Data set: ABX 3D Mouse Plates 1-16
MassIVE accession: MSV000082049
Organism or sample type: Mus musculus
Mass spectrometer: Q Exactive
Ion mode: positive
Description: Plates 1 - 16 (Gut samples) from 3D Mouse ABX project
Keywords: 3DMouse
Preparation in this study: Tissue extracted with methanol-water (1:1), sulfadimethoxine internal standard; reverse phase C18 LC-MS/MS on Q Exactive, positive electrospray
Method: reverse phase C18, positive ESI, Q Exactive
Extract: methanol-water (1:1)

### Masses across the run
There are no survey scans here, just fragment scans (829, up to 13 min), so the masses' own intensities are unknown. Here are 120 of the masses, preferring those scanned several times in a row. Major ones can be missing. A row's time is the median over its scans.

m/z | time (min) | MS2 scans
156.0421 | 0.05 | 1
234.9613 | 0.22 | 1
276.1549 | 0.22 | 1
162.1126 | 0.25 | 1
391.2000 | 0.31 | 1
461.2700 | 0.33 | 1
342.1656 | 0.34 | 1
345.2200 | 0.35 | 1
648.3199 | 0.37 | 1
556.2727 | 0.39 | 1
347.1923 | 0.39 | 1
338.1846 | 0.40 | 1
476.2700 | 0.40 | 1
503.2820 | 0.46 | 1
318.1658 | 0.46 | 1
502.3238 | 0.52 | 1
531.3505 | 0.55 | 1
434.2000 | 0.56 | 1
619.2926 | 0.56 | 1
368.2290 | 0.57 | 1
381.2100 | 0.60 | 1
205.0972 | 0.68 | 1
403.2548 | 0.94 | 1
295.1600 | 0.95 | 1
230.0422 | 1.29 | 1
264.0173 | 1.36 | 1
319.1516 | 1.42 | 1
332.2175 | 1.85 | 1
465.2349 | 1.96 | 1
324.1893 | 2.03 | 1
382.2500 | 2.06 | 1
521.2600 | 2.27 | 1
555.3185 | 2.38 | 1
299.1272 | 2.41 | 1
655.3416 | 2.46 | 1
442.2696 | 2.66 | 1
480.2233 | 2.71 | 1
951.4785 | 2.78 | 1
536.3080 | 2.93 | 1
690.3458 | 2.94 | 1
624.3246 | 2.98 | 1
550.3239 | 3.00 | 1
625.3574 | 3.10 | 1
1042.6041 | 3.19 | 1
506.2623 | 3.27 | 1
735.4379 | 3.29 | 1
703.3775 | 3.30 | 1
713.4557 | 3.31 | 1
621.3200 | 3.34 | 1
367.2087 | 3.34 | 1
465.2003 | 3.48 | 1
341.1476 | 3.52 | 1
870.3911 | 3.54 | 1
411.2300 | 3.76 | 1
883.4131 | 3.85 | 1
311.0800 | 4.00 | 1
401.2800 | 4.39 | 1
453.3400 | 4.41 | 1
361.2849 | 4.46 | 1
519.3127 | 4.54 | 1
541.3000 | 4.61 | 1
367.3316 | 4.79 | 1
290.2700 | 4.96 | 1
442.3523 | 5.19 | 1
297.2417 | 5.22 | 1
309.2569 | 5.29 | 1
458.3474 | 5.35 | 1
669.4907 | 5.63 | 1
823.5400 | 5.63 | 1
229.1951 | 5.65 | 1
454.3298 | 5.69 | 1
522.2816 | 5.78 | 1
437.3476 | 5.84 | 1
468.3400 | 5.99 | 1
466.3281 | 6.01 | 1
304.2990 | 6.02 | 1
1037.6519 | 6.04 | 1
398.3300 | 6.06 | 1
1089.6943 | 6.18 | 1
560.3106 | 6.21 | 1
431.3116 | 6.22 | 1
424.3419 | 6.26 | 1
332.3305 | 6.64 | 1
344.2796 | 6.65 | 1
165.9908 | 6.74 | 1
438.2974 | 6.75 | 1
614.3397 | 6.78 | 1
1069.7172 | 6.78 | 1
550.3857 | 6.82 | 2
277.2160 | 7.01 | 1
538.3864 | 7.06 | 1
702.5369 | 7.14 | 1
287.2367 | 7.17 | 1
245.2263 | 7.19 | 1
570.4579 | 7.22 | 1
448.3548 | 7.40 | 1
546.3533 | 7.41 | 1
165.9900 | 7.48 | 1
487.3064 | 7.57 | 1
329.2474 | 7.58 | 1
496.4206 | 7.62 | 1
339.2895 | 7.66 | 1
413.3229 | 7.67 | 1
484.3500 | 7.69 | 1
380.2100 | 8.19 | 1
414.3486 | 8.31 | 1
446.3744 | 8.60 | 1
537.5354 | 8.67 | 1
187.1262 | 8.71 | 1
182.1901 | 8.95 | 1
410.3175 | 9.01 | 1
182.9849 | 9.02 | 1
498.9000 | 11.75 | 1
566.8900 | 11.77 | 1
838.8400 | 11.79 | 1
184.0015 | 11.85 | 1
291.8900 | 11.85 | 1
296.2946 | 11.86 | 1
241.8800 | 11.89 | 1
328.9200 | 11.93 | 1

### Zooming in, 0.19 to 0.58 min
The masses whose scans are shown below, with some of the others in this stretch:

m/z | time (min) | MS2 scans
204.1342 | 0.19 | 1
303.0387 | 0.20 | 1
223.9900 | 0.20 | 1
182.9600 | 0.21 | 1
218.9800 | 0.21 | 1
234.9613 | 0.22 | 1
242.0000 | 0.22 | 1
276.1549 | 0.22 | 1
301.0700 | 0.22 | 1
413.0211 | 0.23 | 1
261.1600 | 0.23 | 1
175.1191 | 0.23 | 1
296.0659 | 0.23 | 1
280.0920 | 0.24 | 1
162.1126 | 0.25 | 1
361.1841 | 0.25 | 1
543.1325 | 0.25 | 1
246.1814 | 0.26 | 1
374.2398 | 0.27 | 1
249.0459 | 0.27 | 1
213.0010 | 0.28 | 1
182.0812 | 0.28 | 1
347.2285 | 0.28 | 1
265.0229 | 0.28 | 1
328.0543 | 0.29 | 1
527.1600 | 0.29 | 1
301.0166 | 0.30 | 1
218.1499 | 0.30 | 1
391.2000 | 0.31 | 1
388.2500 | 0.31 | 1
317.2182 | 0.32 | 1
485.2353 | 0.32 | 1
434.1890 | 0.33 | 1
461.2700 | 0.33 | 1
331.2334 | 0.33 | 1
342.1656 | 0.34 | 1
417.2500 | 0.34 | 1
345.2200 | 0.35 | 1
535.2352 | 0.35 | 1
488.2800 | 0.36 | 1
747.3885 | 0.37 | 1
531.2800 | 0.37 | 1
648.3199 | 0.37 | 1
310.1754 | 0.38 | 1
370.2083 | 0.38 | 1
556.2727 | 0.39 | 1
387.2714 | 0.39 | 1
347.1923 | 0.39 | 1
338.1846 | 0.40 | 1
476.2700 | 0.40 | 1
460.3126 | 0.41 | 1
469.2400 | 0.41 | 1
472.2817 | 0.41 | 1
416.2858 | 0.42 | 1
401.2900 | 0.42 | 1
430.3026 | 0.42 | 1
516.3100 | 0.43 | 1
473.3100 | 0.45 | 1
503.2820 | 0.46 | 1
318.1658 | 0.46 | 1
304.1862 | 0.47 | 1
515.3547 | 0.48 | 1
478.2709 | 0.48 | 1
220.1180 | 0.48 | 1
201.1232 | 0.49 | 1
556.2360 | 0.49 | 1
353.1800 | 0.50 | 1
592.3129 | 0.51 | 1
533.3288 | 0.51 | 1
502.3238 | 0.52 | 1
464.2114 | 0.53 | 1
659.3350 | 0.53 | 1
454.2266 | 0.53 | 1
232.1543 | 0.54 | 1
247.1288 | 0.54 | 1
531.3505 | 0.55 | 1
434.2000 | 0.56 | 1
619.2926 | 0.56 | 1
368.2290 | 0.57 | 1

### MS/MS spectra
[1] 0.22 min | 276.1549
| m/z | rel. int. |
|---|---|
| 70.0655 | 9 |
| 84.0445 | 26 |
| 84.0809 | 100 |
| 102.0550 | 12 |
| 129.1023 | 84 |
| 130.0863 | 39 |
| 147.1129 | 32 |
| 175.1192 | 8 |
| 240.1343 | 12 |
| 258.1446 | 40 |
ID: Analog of Alpha-Aspartyl-lysine (NCCCCC(NC(=O)C(N)CC(=O)O)C(=O)O); mass difference +14.0157, +CH2. Formula C11H21N3O5, [M+H]+. The formula is firmer than the structure.
Annotated peaks: 84.0809: C5H10N+; 102.0550: C4H8NO2+; 129.1023: C6H13N2O+; 130.0863: C6H12NO2+; 147.1129: C6H15N2O2+; 240.1343: C11H18N3O3+ (2 H2O lost); 258.1446: C11H20N3O4+ (H2O lost)

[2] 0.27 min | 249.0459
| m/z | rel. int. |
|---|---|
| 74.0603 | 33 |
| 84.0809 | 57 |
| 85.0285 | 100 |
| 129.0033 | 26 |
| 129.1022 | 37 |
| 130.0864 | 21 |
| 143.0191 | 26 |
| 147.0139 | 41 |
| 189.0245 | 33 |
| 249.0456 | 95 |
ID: Losses from the precursor: C2H4O2 to 189.0245. Tentative formulas, best first: C9H14ClN2O2S+, score 0.16; C8H14N2O3PS+, score 0.12. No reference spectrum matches.

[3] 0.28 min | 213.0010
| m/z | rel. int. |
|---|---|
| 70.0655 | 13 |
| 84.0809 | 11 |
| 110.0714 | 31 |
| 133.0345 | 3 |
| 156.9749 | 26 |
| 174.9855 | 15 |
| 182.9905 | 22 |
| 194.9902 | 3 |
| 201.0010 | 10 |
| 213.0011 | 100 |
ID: Losses from the precursor: H2O to 194.9902, CH2O to 182.9905. Formula: undetermined. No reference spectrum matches.

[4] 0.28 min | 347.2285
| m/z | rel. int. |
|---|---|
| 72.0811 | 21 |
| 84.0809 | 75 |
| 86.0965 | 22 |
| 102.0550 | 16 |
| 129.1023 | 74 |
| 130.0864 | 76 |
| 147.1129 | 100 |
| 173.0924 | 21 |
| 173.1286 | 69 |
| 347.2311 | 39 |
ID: C15H31N4O5+; most likely C15H30N4O5 as [M+H]+. No structure assigned.
Annotated peaks: 72.0811: C4H10N+; 84.0809: C5H10N+; 86.0965: C5H12N+; 102.0550: C4H8NO2+; 129.1023: C6H13N2O+; 130.0864: C6H12NO2+; 147.1129: C6H15N2O2+; 173.0924: C7H13N2O3+; 173.1286: C8H17N2O2+; 347.2311: C15H31N4O5+ precursor
Structure candidates for C15H30N4O5 [M+H]+, most likely first: isoleucylseryllysine, CCC(C)C(N)C(=O)NC(CO)C(=O)NC(CCCCN)C(=O)O: 0.13; Leu-Ser-Lys, CC(C)CC(N)C(=O)NC(CO)C(=O)NC(CCCCN)C(=O)O: 0.09; serylisoleucyllysine, CCC(C)C(NC(=O)C(N)CO)C(=O)NC(CCCCN)C(=O)O: 0.06; serylleucyllysine, CC(C)CC(NC(=O)C(N)CO)C(=O)NC(CCCCN)C(=O)O: 0.05; none of these: 0.67

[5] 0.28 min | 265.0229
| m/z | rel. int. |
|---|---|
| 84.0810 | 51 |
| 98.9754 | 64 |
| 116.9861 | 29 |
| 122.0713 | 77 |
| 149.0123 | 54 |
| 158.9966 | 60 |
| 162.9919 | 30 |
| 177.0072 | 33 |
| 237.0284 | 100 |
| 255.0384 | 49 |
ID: Likely metal adduct ion.

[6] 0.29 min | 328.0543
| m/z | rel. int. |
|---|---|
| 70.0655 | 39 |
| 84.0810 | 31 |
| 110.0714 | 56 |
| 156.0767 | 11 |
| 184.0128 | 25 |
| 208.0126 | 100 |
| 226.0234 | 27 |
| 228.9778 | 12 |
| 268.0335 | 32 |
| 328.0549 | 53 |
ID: Losses from the precursor: C2H4O2 to 268.0335. Small ions: 156.0767 C6H10N3O2+, 110.0714 C5H8N3+, 84.0810 C5H10N+, 70.0655 C4H8N+. Commonly read as 110.0714 (histidine immonium), 84.0810 (lysine or pipecolate immonium), 70.0655 (proline immonium), though other structures fit. Tentative formulas, best first: C10H15KN3O7+, score 0.11. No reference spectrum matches.

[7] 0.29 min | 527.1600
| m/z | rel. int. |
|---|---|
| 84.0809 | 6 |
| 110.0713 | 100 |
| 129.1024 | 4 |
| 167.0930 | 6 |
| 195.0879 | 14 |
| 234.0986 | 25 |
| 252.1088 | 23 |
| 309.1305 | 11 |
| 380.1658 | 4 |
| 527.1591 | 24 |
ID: The ion is C18H32NaO16+. A better scan would help confirm this.

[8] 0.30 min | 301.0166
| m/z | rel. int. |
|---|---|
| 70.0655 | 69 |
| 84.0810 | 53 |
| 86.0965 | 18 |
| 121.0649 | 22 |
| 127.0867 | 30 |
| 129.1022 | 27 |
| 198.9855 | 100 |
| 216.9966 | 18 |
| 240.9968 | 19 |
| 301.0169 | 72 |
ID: Losses from the precursor: C2H4O2 to 240.9968. Small ions: 86.0965 C5H12N+, 84.0810 C5H10N+, 70.0655 C4H8N+. Commonly read as 86.0965 (leucine or isoleucine immonium), 84.0810 (lysine or pipecolate immonium), 70.0655 (proline immonium), though other structures fit. Formula: undetermined. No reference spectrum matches.

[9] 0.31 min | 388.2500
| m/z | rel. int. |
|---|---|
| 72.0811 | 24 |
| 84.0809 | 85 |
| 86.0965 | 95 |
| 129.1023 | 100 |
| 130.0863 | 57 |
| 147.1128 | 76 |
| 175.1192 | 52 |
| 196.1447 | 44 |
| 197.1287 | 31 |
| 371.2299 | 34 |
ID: Small ions: 147.1128 C6H15N2O2+, 130.0863 C6H12NO2+, 129.1023 C6H13N2O+, 86.0965 C5H12N+, 84.0809 C5H10N+, 72.0811 C4H10N+. Commonly read as 86.0965 (leucine or isoleucine immonium), 84.0809 (lysine or pipecolate immonium), though other structures fit. Formula: undetermined. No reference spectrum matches.

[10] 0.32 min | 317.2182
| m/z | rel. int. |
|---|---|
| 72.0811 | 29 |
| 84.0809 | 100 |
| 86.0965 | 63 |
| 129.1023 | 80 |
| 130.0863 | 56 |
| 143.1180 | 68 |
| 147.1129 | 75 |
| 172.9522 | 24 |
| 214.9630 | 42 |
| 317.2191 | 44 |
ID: C14H29N4O4+; most likely C14H28N4O4 as [M+H]+. No structure assigned.
Annotated peaks: 72.0811: C4H10N+; 84.0809: C5H10N+; 86.0965: C5H12N+; 129.1023: C6H13N2O+; 130.0863: C6H12NO2+; 143.1180: C7H15N2O+; 147.1129: C6H15N2O2+; 317.2191: C14H29N4O4+ precursor
Structure candidates for C14H28N4O4 [M+H]+, most likely first: leucylglycyllysine, CC(C)CC(N)C(=O)NCC(=O)NC(CCCCN)C(=O)O: 0.09; isoleucylglycyllysine, CCC(C)C(N)C(=O)NCC(=O)NC(CCCCN)C(=O)O: 0.07; glycylisoleucyllysine, CCC(C)C(NC(=O)CN)C(=O)NC(CCCCN)C(=O)O: 0.04; none of these: 0.80

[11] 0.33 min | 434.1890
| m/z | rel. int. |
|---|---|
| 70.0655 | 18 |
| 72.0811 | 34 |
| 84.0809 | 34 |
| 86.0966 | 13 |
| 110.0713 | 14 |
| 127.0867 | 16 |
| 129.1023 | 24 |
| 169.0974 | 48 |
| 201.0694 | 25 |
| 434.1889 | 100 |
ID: Small ions: 169.0974 C8H13N2O2+, 129.1023 C6H13N2O+, 127.0867 C6H11N2O+, 110.0713 C5H8N3+, 86.0966 C5H12N+, 84.0809 C5H10N+, 72.0811 C4H10N+, 70.0655 C4H8N+. Commonly read as 110.0713 (histidine immonium), 86.0966 (leucine or isoleucine immonium), 84.0809 (lysine or pipecolate immonium), though other structures fit. Tentative formulas, best first: C25H28N3O2S+, score 0.45. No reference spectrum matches.

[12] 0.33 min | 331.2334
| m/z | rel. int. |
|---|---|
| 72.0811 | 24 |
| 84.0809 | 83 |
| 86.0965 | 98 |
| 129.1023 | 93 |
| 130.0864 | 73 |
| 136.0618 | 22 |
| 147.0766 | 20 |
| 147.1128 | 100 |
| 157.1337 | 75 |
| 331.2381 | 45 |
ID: Tentatively alanylisoleucyllysine, CCC(C)C(NC(=O)C(C)N)C(=O)NC(CCCCN)C(=O)O or a related isomer (C15H30N4O4, [M+H]+).
Annotated peaks: 72.0811: C4H10N+; 84.0809: C5H10N+; 86.0965: C5H12N+; 129.1023: C6H13N2O+; 130.0864: C6H12NO2+; 147.0766: C5H11N2O3+; 147.1128: C6H15N2O2+; 157.1337: C8H17N2O+
Structure candidates for C15H30N4O4 [M+H]+, most likely first: alanylisoleucyllysine, CCC(C)C(NC(=O)C(C)N)C(=O)NC(CCCCN)C(=O)O: 0.08; alanylleucyllysine, CC(C)CC(NC(=O)C(C)N)C(=O)NC(CCCCN)C(=O)O: 0.06; none of these: 0.86

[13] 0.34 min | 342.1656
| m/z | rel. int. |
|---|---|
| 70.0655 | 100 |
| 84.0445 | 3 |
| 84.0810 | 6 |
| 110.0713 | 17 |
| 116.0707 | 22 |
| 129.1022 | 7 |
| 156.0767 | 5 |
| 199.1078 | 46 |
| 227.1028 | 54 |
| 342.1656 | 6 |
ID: [M+H]+ of C15H23N3O6; probably Pro-Glu-Pro, O=C(O)CCC(NC(=O)C1CCCN1)C(=O)N1CCCC1C(=O)O or a near isomer.
Annotated peaks: 70.0655: C4H8N+; 84.0810: C5H10N+; 110.0713: C5H8N3+; 116.0707: C5H10NO2+; 129.1022: C6H13N2O+; 156.0767: C6H10N3O2+; 199.1078: C9H15N2O3+; 227.1028: C10H15N2O4+; 342.1656: C15H24N3O6+ precursor

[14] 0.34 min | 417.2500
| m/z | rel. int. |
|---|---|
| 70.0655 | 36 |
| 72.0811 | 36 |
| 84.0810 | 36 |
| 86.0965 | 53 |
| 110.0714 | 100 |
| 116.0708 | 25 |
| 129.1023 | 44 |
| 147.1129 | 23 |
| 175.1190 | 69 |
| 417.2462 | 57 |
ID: Small ions: 147.1129 C6H15N2O2+, 129.1023 C6H13N2O+, 116.0708 C5H10NO2+, 110.0714 C5H8N3+, 86.0965 C5H12N+, 84.0810 C5H10N+, 72.0811 C4H10N+, 70.0655 C4H8N+. Commonly read as 110.0714 (histidine immonium), 86.0965 (leucine or isoleucine immonium), 84.0810 (lysine or pipecolate immonium), though other structures fit. Tentative formulas, best first: C22H33N4O4+, score 0.33. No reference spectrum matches.

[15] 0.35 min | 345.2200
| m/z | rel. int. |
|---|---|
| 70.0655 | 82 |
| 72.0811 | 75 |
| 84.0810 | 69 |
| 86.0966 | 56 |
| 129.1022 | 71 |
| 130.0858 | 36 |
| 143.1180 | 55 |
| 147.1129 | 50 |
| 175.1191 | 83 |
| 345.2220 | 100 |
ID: Small ions: 147.1129 C6H15N2O2+, 143.1180 C7H15N2O+, 129.1022 C6H13N2O+, 86.0966 C5H12N+, 84.0810 C5H10N+, 72.0811 C4H10N+, 70.0655 C4H8N+. Commonly read as 86.0966 (leucine or isoleucine immonium), 84.0810 (lysine or pipecolate immonium), 70.0655 (proline immonium), though other structures fit. Formula: undetermined. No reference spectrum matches.

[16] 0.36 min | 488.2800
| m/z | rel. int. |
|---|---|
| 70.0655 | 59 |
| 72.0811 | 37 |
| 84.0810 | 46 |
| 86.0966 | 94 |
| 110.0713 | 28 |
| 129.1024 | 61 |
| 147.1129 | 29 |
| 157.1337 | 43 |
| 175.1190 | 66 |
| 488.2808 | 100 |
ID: C20H38N7O7+; most likely C20H37N7O7 as [M+H]+. No structure assigned. A better scan would help confirm this.
Annotated peaks: 70.0655: C4H8N+; 72.0811: C4H10N+; 84.0810: C5H10N+; 86.0966: C5H12N+; 110.0713: C5H8N3+; 129.1024: C6H13N2O+; 147.1129: C6H15N2O2+; 157.1337: C8H17N2O+; 175.1190: C6H15N4O2+; 488.2808: C20H38N7O7+ precursor

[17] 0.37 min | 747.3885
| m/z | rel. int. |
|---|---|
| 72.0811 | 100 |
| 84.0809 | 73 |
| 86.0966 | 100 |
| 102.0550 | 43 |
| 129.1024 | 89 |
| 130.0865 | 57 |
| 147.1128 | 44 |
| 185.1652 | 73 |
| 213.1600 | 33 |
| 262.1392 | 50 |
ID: Tentatively CC(C)CC(NC(=O)C(N)C(C)C)C(=O)NC(CO)C(=O)NCC(=O)NC(CCC(=O)O)C(=O)NC(CC(=O)O)C(=O)NC(CCCCN)C(=O)O or a related isomer (C31H54N8O13, [M+H]+).
Annotated peaks: 72.0811: C4H10N+; 84.0809: C5H10N+; 86.0966: C5H12N+; 102.0550: C4H8NO2+; 129.1024: C6H13N2O+; 130.0865: C6H12NO2+; 147.1128: C6H15N2O2+; 185.1652: C10H21N2O+; 213.1600: C11H21N2O2+; 262.1392: C10H20N3O5+
Structure candidates for C31H54N8O13 [M+H]+, most likely first: CC(C)CC(NC(=O)C(N)C(C)C)C(=O)NC(CO)C(=O)NCC(=O)NC(CCC(=O)O)C(=O)NC(CC(=O)O)C(=O)NC(CCCCN)C(=O)O: 0.33; none of these: 0.67

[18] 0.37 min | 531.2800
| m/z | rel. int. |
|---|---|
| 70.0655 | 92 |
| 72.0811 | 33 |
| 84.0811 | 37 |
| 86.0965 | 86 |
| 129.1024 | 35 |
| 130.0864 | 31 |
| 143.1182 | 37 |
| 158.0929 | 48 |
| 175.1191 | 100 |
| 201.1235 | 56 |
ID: Small ions: 143.1182 C7H15N2O+, 130.0864 C6H12NO2+, 129.1024 C6H13N2O+, 86.0965 C5H12N+, 84.0811 C5H10N+, 72.0811 C4H10N+, 70.0655 C4H8N+. Commonly read as 86.0965 (leucine or isoleucine immonium), 84.0811 (lysine or pipecolate immonium), 70.0655 (proline immonium), though other structures fit. Formula: undetermined. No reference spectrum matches.

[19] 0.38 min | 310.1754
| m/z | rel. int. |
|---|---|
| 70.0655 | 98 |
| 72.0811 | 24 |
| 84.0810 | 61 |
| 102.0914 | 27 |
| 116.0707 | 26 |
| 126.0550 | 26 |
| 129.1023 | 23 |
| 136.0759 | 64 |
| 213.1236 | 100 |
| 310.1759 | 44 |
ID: [M+H]+ of C15H23N3O4; probably Pro-Pro-Pro, O=C(O)C1CCCN1C(=O)C1CCCN1C(=O)C1CCCN1 or a near isomer. Likely class: Polypeptides.
Annotated peaks: 70.0655: C4H8N+; 72.0811: C4H10N+; 84.0810: C5H10N+; 102.0914: C5H12NO+; 116.0707: C5H10NO2+; 126.0550: C6H8NO2+; 129.1023: C6H13N2O+; 136.0759: C8H10NO+; 213.1236: C10H17N2O3+ (C5H7NO lost); 310.1759: C15H24N3O4+ precursor

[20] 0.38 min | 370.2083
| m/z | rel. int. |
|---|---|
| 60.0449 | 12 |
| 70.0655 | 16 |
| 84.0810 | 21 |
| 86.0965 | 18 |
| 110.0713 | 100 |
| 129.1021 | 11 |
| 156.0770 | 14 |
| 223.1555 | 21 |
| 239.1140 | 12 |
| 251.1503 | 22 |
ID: C16H28N5O5+; most likely C16H27N5O5 as [M+H]+. No structure assigned.
Annotated peaks: 60.0449: C2H6NO+; 70.0655: C4H8N+; 84.0810: C5H10N+; 86.0965: C5H12N+; 110.0713: C5H8N3+; 129.1021: C6H13N2O+; 156.0770: C6H10N3O2+; 223.1555: C11H19N4O+; 239.1140: C10H15N4O3+; 251.1503: C12H19N4O2+

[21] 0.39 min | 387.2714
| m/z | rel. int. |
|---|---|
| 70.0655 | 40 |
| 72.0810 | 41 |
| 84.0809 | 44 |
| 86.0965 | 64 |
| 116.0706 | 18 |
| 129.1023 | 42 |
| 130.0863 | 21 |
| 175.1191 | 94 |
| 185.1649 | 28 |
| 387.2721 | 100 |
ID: Tentatively isoleucylvalylarginine, CCC(C)C(N)C(=O)NC(C(=O)NC(CCCN=C(N)N)C(=O)O)C(C)C or a related isomer (C17H34N6O4, [M+H]+). Likely class: Polypeptides.
Annotated peaks: 70.0655: C4H8N+; 72.0810: C4H10N+; 84.0809: C5H10N+; 86.0965: C5H12N+; 116.0706: C5H10NO2+; 129.1023: C6H13N2O+; 130.0863: C6H12NO2+; 175.1191: C6H15N4O2+; 185.1649: C10H21N2O+; 387.2721: C17H35N6O4+ precursor
Structure candidates for C17H34N6O4 [M+H]+, most likely first: isoleucylvalylarginine, CCC(C)C(N)C(=O)NC(C(=O)NC(CCCN=C(N)N)C(=O)O)C(C)C: 0.19; leucylvalylarginine, CC(C)CC(N)C(=O)NC(C(=O)NC(CCCNC(=N)N)C(=O)O)C(C)C: 0.08; valylleucylarginine, CC(C)CC(NC(=O)C(N)C(C)C)C(=O)NC(CCCN=C(N)N)C(=O)O: 0.05; VIR, CCC(C)C(NC(=O)C(N)C(C)C)C(=O)NC(CCCN=C(N)N)C(=O)O: 0.05; none of these: 0.63

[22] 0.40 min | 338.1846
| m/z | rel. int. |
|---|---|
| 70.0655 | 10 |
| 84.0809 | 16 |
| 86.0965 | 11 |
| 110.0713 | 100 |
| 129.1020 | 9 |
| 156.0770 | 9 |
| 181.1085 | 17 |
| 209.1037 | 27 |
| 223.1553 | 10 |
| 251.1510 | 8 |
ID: Small ions: 156.0770 C6H10N3O2+, 110.0713 C5H8N3+, 86.0965 C5H12N+, 84.0809 C5H10N+, 70.0655 C4H8N+. Commonly read as 110.0713 (histidine immonium), 84.0809 (lysine or pipecolate immonium), though other structures fit. Formula: undetermined. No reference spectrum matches.

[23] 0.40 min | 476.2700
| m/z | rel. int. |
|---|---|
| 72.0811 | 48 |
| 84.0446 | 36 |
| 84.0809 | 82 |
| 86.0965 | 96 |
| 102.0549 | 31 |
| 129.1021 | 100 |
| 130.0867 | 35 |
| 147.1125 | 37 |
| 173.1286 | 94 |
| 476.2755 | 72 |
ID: Small ions: 173.1286 C8H17N2O2+, 147.1125 C6H15N2O2+, 130.0867 C6H12NO2+, 129.1021 C6H13N2O+, 102.0549 C4H8NO2+, 86.0965 C5H12N+, 84.0809 C5H10N+, 84.0446 C4H6NO+, 72.0811 C4H10N+. Commonly read as 86.0965 (leucine or isoleucine immonium), 84.0809 (lysine or pipecolate immonium), 84.0446 (glutamate or glutamine fragment), though other structures fit. Formula: undetermined. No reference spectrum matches.

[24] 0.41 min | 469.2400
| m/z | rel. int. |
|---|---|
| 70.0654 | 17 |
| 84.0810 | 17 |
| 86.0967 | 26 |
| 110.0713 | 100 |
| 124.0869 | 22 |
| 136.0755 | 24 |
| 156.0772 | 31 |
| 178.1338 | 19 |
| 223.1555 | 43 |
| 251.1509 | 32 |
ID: C20H33N6O7+; most likely C20H32N6O7 as [M+H]+. No structure assigned.
Annotated peaks: 70.0654: C4H8N+; 84.0810: C5H10N+; 86.0967: C5H12N+; 110.0713: C5H8N3+; 124.0869: C6H10N3+; 136.0755: C8H10NO+; 156.0772: C6H10N3O2+; 178.1338: C10H16N3+; 223.1555: C11H19N4O+; 251.1509: C12H19N4O2+

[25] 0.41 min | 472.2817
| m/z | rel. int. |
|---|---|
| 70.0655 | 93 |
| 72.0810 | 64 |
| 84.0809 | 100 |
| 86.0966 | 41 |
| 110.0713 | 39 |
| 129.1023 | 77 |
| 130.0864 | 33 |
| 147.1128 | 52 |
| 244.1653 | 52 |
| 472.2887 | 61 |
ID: Small ions: 147.1128 C6H15N2O2+, 130.0864 C6H12NO2+, 129.1023 C6H13N2O+, 110.0713 C5H8N3+, 86.0966 C5H12N+, 84.0809 C5H10N+, 72.0810 C4H10N+, 70.0655 C4H8N+. Commonly read as 110.0713 (histidine immonium), 84.0809 (lysine or pipecolate immonium), 70.0655 (proline immonium), though other structures fit. Formula: undetermined. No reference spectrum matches.

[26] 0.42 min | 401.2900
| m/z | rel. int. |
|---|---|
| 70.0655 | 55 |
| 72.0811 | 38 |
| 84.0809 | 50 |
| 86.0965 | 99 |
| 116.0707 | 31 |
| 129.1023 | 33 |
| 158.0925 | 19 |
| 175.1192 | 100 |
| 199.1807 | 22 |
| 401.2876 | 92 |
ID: Small ions: 158.0925 C6H12N3O2+, 129.1023 C6H13N2O+, 116.0707 C5H10NO2+, 86.0965 C5H12N+, 84.0809 C5H10N+, 72.0811 C4H10N+, 70.0655 C4H8N+. Commonly read as 86.0965 (leucine or isoleucine immonium), 84.0809 (lysine or pipecolate immonium), 70.0655 (proline immonium), though other structures fit. Tentative formulas, best first: C23H37N4O2+, score 0.17. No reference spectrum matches.

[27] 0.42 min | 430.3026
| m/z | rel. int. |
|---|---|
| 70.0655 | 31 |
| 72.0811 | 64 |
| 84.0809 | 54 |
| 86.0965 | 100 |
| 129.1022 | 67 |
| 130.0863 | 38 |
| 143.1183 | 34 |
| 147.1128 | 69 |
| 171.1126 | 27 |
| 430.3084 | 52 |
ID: Small ions: 147.1128 C6H15N2O2+, 143.1183 C7H15N2O+, 130.0863 C6H12NO2+, 129.1022 C6H13N2O+, 86.0965 C5H12N+, 84.0809 C5H10N+, 72.0811 C4H10N+, 70.0655 C4H8N+. Commonly read as 84.0809 (lysine or pipecolate immonium), 70.0655 (proline immonium), though other structures fit. Tentative formulas, best first: C20H40N5O5+, score 0.20. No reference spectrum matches.

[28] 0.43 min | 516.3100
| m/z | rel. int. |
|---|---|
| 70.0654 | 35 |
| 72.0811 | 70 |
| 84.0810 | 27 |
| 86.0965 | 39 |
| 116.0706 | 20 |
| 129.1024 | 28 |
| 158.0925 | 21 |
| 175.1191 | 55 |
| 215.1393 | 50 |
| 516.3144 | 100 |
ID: Small ions: 158.0925 C6H12N3O2+, 129.1024 C6H13N2O+, 116.0706 C5H10NO2+, 86.0965 C5H12N+, 84.0810 C5H10N+, 72.0811 C4H10N+, 70.0654 C4H8N+. Commonly read as 86.0965 (leucine or isoleucine immonium), 84.0810 (lysine or pipecolate immonium), 70.0654 (proline immonium), though other structures fit. Formula: undetermined. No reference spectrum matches.

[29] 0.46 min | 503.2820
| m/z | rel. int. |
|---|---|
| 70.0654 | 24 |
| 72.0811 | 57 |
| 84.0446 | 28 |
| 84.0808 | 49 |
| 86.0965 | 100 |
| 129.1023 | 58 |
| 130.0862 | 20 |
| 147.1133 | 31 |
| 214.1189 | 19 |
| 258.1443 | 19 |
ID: Best ion formula, uncertain: C21H39N6O8+. Another ion of the same compound would help confirm this.
Annotated peaks: 70.0654: C4H8N+; 72.0811: C4H10N+; 84.0446: C4H6NO+; 84.0808: C5H10N+; 86.0965: C5H12N+; 129.1023: C6H13N2O+; 130.0862: C6H12NO2+; 147.1133: C6H15N2O2+; 214.1189: C9H16N3O3+; 258.1443: C11H20N3O4+

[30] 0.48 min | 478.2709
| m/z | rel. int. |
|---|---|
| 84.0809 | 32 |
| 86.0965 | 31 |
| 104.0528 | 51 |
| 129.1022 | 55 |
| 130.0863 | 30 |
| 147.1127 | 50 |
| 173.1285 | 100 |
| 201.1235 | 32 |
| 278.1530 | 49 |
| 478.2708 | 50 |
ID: C20H40N5O6S+; most likely C20H39N5O6S as [M+H]+. No structure assigned.
Annotated peaks: 84.0809: C5H10N+; 86.0965: C5H12N+; 104.0528: C4H10NS+; 129.1022: C6H13N2O+; 130.0863: C6H12NO2+; 147.1127: C6H15N2O2+; 173.1285: C8H17N2O2+; 201.1235: C9H17N2O3+; 278.1530: C11H24N3O3S+; 478.2708: C20H40N5O6S+ precursor
Structure candidates for C20H39N5O6S [M+H]+, most likely first: CCC(C)C(NC(=O)C(N)CO)C(=O)NC(CCSC)C(=O)NC(CCCCN)C(=O)O (in silico): 0.06; CSCCC(NC(=O)C(CC(C)C)NC(=O)C(N)CO)C(=O)NC(CCCCN)C(=O)O (in silico): 0.04; none of these: 0.90

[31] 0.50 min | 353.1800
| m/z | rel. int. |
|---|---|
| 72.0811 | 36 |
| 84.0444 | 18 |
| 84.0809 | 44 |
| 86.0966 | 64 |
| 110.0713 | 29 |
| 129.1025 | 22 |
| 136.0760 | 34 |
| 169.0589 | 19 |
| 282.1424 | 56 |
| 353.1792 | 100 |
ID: C14H26N4NaO5+; most likely C14H26N4O5 as [M+Na]+. No structure assigned. Another ion of the same compound would help confirm this.
Annotated peaks: 72.0811: C4H10N+; 84.0444: C4H6NO+; 84.0809: C5H10N+; 86.0966: C5H12N+; 110.0713: C5H8N3+; 129.1025: C6H13N2O+; 136.0760: C8H10NO+; 169.0589: C5H10N2NaO3+; 282.1424: C11H21N3NaO4+ (C3H5NO lost); 353.1792: C14H26N4NaO5+ precursor

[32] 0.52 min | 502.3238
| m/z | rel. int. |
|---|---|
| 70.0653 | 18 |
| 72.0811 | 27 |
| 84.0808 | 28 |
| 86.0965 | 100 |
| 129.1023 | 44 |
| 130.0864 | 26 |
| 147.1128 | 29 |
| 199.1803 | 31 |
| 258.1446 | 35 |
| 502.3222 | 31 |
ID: C23H44N5O7+; most likely C23H43N5O7 as [M+H]+. No structure assigned.
Annotated peaks: 70.0653: C4H8N+; 72.0811: C4H10N+; 84.0808: C5H10N+; 86.0965: C5H12N+; 129.1023: C6H13N2O+; 130.0864: C6H12NO2+; 147.1128: C6H15N2O2+; 199.1803: C11H23N2O+; 258.1446: C11H20N3O4+; 502.3222: C23H44N5O7+ precursor

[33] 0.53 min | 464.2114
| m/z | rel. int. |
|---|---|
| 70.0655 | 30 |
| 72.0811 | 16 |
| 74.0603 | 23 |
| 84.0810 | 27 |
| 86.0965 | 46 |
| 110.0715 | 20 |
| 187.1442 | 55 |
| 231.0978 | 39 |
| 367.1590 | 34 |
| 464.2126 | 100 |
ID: Best ion formula, uncertain: C19H31N5NaO7+. A better scan would help confirm this.
Annotated peaks: 70.0655: C4H8N+; 72.0811: C4H10N+; 74.0603: C3H8NO+; 84.0810: C5H10N+; 86.0965: C5H12N+; 110.0715: C5H8N3+; 187.1442: C9H19N2O2+; 231.0978: C9H15N2O5+; 367.1590: C14H24N4NaO6+ (C5H7NO lost); 464.2126: C19H31N5NaO7+ precursor

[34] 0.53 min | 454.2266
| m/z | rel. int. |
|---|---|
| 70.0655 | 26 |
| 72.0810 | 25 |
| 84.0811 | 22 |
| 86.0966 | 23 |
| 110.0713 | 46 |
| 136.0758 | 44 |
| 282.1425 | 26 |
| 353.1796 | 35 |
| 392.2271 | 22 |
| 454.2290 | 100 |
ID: Best ion formula, uncertain: C18H33N5NaO7+.
Annotated peaks: 70.0655: C4H8N+; 72.0810: C4H10N+; 84.0811: C5H10N+; 86.0966: C5H12N+; 110.0713: C5H8N3+; 136.0758: C8H10NO+; 282.1425: C11H21N3NaO4+; 353.1796: C14H26N4NaO5+; 392.2271: C17H31N5NaO4+ (CH2O3 lost); 454.2290: C18H33N5NaO7+ precursor
Structure candidates for C18H33N5O7 [M+Na]+, most likely first: CC(C)CC(NC(=O)C(N)CCC(N)=O)C(=O)NC(C)C(=O)NC(C(=O)O)C(C)O (in silico): 0.09; CCC(C)C(NC(=O)C(N)CCC(N)=O)C(=O)NC(C)C(=O)NC(C(=O)O)C(C)O (in silico): 0.04; none of these: 0.87

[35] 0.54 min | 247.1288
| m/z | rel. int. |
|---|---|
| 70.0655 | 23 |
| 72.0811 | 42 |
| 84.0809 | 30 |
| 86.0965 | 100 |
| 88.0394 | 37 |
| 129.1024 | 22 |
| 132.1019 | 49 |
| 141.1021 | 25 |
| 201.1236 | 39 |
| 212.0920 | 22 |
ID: C10H19N2O5+; most likely C10H18N2O5 as [M+H]+. No structure assigned.
Annotated peaks: 70.0655: C4H8N+; 72.0811: C4H10N+; 84.0809: C5H10N+; 86.0965: C5H12N+; 88.0394: C3H6NO2+; 129.1024: C6H13N2O+; 132.1019: C6H14NO2+; 141.1021: C7H13N2O+; 201.1236: C9H17N2O3+ (CH2O2 lost); 212.0920: C10H14NO4+ (H2O + NH3 lost)

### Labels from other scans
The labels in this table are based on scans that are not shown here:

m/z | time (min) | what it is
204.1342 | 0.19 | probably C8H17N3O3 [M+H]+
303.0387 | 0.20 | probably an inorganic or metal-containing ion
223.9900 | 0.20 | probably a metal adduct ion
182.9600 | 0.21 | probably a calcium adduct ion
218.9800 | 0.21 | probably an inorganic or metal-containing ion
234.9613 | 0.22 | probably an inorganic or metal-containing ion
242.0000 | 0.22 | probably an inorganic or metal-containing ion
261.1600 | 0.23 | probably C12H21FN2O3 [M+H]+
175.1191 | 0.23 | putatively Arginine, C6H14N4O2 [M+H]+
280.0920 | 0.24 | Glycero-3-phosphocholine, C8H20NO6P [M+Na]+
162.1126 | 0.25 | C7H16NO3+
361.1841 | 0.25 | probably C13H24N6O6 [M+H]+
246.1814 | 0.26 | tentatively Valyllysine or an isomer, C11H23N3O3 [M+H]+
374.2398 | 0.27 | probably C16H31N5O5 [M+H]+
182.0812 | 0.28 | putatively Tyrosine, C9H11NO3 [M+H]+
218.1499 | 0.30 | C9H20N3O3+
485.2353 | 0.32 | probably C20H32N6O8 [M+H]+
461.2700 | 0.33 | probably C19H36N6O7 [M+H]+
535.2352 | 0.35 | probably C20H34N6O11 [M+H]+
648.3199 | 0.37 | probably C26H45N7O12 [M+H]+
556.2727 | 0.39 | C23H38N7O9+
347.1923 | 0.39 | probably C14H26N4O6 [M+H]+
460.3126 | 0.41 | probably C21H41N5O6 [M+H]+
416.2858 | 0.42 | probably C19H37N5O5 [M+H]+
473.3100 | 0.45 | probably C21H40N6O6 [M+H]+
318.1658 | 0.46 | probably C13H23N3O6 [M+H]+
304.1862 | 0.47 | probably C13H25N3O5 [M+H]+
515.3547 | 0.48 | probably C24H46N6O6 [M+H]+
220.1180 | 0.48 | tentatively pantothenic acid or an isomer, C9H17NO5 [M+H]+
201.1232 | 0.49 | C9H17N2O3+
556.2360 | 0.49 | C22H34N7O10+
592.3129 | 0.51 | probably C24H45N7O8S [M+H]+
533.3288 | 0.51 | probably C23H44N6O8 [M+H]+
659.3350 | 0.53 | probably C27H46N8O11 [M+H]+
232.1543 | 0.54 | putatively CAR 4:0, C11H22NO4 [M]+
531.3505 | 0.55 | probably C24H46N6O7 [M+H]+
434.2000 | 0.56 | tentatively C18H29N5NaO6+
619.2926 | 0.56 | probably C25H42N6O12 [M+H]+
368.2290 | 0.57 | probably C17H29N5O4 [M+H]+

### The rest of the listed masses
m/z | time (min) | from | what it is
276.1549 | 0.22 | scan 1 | probably C11H21N3O5 [M+H]+
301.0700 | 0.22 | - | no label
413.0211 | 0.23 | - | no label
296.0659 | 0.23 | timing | probably [M+K]+ of the molecule that gives 280.0920 (Glycero-3-phosphocholine)
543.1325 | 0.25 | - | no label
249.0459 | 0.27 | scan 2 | no label
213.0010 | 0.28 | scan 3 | no label
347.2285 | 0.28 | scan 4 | probably C15H30N4O5 [M+H]+
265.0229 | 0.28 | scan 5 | probably a metal adduct ion
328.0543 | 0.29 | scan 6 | no label
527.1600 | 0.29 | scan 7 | probably C18H32NaO16+
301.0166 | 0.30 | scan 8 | no label
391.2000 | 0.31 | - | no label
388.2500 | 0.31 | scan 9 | no label
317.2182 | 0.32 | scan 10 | probably C14H28N4O4 [M+H]+
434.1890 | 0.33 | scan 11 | no label
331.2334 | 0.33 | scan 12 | tentatively alanylisoleucyllysine or an isomer, C15H30N4O4 [M+H]+
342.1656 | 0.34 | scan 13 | likely Pro-Glu-Pro or an isomer, C15H23N3O6 [M+H]+
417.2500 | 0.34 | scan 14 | no label
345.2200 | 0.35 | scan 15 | no label
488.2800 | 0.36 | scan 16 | probably C20H37N7O7 [M+H]+
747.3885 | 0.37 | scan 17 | tentatively CC(C)CC(NC(=O)C(N)C(C)C)C(=O)NC(CO)C(=O)NCC(=O)NC(CCC(=O)O)C(=O)NC(CC(=O)O)C(=O)NC(CCCCN)C(=O)O or an isomer, C31H54N8O13 [M+H]+
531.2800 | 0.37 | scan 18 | no label
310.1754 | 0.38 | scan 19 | likely Pro-Pro-Pro or an isomer, C15H23N3O4 [M+H]+
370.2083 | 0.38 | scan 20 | probably C16H27N5O5 [M+H]+
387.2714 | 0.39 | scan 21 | tentatively isoleucylvalylarginine or an isomer, C17H34N6O4 [M+H]+
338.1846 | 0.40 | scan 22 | no label
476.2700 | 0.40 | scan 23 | no label
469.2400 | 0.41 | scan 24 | probably C20H32N6O7 [M+H]+
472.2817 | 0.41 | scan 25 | no label
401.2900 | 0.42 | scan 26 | no label
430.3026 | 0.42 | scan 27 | no label
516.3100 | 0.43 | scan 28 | no label
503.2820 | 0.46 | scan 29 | tentatively C21H39N6O8+
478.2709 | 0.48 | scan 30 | probably C20H39N5O6S [M+H]+
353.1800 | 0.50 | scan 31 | probably C14H26N4O5 [M+Na]+
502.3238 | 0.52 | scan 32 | probably C23H43N5O7 [M+H]+
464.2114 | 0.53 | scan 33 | tentatively C19H31N5NaO7+
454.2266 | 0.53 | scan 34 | tentatively C18H33N5NaO7+
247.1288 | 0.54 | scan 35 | probably C10H18N2O5 [M+H]+

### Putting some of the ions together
- At 0.24 min, 2 masses probably come from one molecule, Glycero-3-phosphocholine (C8H20NO6P): 280.0920 [M+Na]+ and 296.0659 [M+K]+.